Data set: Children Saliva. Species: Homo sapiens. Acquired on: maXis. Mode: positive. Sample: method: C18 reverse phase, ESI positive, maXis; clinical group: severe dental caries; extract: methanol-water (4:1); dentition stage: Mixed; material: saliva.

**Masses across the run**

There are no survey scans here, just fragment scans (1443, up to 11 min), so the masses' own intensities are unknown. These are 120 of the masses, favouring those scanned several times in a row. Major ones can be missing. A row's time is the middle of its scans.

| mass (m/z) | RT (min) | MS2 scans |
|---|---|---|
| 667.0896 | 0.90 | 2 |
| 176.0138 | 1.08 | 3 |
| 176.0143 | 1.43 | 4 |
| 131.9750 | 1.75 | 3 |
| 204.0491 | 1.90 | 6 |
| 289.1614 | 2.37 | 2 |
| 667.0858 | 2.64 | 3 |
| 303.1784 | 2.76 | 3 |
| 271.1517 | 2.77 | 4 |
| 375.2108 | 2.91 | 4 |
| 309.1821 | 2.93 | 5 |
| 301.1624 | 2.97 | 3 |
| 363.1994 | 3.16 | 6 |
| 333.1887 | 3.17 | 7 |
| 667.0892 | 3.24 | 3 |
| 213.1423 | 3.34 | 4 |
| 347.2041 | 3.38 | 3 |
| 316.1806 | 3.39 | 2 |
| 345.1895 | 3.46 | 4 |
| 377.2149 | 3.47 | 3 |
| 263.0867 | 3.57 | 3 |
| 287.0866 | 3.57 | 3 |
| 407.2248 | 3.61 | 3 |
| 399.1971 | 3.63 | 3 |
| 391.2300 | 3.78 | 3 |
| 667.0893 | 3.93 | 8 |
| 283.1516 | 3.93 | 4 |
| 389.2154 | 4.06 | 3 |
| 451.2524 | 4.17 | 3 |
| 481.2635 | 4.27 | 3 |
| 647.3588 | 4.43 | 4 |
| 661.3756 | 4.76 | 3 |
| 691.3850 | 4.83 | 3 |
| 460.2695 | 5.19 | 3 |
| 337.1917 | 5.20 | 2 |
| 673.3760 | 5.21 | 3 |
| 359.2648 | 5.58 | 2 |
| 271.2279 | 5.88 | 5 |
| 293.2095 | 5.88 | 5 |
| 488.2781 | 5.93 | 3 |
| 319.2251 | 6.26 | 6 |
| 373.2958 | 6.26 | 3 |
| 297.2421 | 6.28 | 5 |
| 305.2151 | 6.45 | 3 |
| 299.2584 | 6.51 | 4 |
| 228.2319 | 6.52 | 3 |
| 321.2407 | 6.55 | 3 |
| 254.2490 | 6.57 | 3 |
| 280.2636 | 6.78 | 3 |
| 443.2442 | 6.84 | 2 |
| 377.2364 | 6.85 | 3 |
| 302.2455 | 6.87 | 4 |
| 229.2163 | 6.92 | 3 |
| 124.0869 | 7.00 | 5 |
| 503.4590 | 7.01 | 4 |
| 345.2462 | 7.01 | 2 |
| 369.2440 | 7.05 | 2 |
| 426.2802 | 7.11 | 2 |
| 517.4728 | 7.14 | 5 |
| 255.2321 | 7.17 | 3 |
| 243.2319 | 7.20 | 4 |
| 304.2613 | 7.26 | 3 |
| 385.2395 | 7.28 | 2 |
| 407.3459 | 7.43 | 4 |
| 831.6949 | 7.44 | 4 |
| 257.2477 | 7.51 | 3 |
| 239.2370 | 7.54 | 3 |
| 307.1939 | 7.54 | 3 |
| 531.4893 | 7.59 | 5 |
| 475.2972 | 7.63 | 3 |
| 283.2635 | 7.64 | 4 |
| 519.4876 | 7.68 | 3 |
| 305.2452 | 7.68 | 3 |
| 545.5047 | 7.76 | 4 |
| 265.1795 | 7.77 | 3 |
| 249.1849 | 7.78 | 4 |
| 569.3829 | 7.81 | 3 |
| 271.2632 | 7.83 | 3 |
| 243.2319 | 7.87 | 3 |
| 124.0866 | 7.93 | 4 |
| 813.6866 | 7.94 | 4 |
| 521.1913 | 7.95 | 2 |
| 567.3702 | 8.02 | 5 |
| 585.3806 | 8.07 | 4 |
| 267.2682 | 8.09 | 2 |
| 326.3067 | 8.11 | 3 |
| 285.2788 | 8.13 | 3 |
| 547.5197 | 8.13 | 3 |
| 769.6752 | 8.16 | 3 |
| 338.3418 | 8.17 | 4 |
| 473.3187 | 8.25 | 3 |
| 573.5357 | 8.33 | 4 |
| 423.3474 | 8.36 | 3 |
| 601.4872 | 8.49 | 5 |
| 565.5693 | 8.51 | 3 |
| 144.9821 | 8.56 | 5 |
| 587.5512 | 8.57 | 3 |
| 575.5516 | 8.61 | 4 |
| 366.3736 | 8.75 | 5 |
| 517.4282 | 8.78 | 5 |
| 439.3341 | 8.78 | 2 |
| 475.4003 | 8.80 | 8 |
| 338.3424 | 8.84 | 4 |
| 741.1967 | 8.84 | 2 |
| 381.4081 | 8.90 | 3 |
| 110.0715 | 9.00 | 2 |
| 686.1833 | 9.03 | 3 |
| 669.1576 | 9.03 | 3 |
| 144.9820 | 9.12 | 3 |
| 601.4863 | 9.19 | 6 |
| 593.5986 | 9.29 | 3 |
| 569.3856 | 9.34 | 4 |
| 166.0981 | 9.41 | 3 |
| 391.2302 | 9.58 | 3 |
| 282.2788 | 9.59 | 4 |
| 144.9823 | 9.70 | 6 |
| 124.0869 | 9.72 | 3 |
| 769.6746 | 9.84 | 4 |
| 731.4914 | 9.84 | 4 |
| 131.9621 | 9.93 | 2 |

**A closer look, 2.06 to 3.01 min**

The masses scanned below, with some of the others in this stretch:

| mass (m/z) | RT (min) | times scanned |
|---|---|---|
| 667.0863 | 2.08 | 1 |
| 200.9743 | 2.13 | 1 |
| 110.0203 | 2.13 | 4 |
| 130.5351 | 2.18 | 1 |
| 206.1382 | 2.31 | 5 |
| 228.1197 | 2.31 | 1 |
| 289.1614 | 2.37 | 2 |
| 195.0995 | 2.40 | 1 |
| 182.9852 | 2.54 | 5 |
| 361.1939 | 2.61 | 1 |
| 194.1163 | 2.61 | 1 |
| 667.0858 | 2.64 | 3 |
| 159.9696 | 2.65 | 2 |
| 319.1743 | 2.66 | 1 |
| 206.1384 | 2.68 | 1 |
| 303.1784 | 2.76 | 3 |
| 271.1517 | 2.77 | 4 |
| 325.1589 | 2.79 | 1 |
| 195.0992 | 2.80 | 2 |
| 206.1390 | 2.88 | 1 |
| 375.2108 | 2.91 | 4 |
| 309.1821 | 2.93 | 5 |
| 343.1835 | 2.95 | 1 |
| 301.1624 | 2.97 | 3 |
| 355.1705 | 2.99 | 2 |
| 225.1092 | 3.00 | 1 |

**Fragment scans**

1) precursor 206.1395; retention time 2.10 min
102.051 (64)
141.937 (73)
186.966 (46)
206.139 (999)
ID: Tentative composition C9H20NO4+.

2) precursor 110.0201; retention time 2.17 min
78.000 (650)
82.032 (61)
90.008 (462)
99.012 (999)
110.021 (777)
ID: Likely inorganic or metal-containing ion. This scan alone may not settle the call. Confidence 0.78.

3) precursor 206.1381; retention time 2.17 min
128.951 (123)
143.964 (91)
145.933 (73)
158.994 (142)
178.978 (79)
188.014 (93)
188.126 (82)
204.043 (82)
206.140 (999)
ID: Tentative composition C9H20NO4+. This scan alone may not settle the call.

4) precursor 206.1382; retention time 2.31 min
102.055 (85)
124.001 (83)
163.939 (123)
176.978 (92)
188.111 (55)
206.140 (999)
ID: Tentative composition C9H20NO4+.

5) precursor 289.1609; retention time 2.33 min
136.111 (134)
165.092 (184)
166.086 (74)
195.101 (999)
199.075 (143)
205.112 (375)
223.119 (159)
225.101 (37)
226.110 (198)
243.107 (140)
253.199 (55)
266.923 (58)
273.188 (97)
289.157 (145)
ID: Composition C10H21N6O4+; not identified further. This scan alone may not settle the call.

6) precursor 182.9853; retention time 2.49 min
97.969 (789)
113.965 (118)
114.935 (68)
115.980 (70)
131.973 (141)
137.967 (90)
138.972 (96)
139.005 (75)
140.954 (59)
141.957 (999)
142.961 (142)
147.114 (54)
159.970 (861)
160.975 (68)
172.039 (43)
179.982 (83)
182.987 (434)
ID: Likely inorganic or metal-containing ion. Confidence 0.80.

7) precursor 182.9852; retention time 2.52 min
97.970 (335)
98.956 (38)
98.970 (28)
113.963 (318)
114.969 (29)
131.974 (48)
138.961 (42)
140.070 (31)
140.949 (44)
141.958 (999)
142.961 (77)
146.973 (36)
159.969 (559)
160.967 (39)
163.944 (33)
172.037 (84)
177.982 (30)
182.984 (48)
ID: Likely inorganic or metal-containing ion. Confidence 0.80.

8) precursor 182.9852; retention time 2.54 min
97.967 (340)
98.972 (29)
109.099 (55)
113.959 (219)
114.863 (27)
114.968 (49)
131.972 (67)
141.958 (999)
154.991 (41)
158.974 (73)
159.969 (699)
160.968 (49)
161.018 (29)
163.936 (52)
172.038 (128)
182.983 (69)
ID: Likely inorganic or metal-containing ion. Confidence 0.80.

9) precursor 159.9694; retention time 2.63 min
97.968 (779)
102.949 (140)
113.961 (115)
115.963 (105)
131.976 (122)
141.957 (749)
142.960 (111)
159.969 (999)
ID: Likely inorganic or metal-containing ion. Confidence 0.80.

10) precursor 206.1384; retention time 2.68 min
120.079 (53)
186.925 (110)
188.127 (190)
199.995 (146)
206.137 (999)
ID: Ion C9H20NO4+, likely [M+H]+ of C9H19NO4; structure open.

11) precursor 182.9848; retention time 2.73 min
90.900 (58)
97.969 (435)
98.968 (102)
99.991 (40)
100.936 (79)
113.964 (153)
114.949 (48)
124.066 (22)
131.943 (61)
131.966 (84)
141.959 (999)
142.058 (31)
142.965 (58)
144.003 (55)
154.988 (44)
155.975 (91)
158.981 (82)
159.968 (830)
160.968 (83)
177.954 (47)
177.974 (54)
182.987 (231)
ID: Likely inorganic or metal-containing ion. Confidence 0.80.

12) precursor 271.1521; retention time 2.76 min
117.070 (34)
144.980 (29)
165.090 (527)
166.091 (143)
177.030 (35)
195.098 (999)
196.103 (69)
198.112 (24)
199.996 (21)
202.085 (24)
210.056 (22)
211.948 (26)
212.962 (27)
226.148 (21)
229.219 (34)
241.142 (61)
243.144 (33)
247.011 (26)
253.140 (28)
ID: Tentative composition C10H19N6O3+. Another ion of the same compound would help confirm this. Confidence 0.70.
Assigned peaks: 165.090 = C8H11N3O+•; 195.098 = C7H11N6O+; 241.142 = C9H17N6O2+

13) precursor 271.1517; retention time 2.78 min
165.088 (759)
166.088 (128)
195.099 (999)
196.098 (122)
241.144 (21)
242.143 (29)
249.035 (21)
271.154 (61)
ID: Tentative composition C10H19N6O3+. Another ion of the same compound would help confirm this. Confidence 0.75.
Assigned peaks: 165.088 = C6H9N6+; 195.099 = C7H11N6O+; 271.154 = C10H19N6O3+ (precursor)

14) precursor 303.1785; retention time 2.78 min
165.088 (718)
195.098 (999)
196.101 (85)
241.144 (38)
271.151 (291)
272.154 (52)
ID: Composition C11H23N6O4+; not identified further. Confidence 0.90.
Assigned peaks: 271.151 = C10H19N6O3+

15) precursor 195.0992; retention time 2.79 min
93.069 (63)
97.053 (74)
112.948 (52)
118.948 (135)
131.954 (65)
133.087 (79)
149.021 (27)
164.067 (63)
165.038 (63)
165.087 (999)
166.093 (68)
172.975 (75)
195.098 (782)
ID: Tentative composition C9H16NaO3+. This scan alone may not settle the call.

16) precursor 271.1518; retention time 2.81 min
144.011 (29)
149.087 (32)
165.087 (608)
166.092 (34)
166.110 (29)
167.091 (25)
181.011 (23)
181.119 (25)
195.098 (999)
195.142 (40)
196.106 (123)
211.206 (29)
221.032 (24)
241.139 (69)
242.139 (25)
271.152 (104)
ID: Tentative composition C10H19N6O3+. Another ion of the same compound would help confirm this. Confidence 0.68.
Assigned peaks: 195.098 = C7H11N6O+; 196.106 = C7H12N6O+•; 241.139 = C9H17N6O2+; 271.152 = C10H19N6O3+ (precursor)

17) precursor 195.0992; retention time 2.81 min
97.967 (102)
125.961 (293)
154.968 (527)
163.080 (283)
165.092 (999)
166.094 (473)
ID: Tentative composition C9H16NaO3+. This scan alone may not settle the call.

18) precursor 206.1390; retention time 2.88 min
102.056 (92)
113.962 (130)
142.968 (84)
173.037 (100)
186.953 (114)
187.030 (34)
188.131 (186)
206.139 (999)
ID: Tentative composition C9H20NO4+.

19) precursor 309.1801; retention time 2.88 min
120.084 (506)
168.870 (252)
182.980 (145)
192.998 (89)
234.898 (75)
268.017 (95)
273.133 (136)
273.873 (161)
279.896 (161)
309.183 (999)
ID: Composition C16H25N2O4+; not identified further. This scan alone may not settle the call. Much of the strong signal is not assigned to this ion.

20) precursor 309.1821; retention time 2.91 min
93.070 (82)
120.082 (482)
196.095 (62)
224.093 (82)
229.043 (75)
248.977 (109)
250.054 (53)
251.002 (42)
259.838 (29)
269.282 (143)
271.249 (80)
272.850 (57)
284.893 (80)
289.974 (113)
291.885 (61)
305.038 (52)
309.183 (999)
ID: Tentative composition C16H25N2O4+.

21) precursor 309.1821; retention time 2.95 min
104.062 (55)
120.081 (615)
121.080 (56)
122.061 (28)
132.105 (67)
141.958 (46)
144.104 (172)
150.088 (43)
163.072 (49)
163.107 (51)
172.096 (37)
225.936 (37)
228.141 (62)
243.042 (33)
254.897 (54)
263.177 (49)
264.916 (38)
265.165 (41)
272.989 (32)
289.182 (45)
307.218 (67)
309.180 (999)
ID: [M+H]+ of C16H24N2O4; a weak lead is Bestatin, CC(C)CC(NC(=O)C(O)C(N)Cc1ccccc1)C(=O)O or something close to it. Confidence 0.61.
Assigned peaks: 120.081 = C8H10N+; 122.061 = C7H8NO+; 163.072 = C5H11N2O4+; 163.107 = C6H15N2O3+; 172.096 = C8H14NO3+; 309.180 = C16H25N2O4+ (precursor)

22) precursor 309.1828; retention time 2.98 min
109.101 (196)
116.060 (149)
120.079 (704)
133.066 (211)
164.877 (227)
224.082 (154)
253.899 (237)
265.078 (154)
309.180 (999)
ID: [M+H]+ of C16H24N2O4; a weak lead is Bestatin, CC(C)CC(NC(=O)C(O)C(N)Cc1ccccc1)C(=O)O or something close to it.

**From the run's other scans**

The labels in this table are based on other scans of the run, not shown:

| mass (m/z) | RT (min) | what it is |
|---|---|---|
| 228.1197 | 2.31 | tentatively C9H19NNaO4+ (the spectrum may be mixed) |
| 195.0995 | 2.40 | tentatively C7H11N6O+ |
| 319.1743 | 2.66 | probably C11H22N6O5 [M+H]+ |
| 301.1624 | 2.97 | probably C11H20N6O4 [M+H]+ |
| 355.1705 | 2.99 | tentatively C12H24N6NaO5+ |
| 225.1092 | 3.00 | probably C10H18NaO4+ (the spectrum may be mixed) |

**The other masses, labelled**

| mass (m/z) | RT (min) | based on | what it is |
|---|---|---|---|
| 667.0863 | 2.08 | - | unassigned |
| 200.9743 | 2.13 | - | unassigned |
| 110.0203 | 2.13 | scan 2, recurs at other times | probably an inorganic or metal-containing ion (perhaps background, or a peak's tail) |
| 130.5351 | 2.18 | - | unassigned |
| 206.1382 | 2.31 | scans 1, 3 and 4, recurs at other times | tentatively C9H20NO4+ (perhaps background, or a peak's tail) |
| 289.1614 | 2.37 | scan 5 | probably C10H21N6O4+ |
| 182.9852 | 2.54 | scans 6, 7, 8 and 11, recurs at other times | probably an inorganic or metal-containing ion (perhaps background, or a peak's tail) |
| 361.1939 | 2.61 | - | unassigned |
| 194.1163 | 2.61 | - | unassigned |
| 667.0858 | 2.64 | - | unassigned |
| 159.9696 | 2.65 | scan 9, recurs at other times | probably an inorganic or metal-containing ion (perhaps background, or a peak's tail) |
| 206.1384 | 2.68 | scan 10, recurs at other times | probably C9H19NO4 [M+H]+ (perhaps background, or a peak's tail) |
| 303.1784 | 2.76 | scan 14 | C11H23N6O4+ |
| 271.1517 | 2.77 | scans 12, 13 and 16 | tentatively C10H19N6O3+ |
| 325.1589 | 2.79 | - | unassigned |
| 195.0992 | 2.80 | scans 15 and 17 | tentatively C9H16NaO3+ |
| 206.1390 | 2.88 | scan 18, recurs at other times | tentatively C9H20NO4+ (perhaps background, or a peak's tail) |
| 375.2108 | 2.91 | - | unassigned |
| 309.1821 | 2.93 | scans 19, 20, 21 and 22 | tentatively Bestatin or an isomer, C16H24N2O4 [M+H]+ |
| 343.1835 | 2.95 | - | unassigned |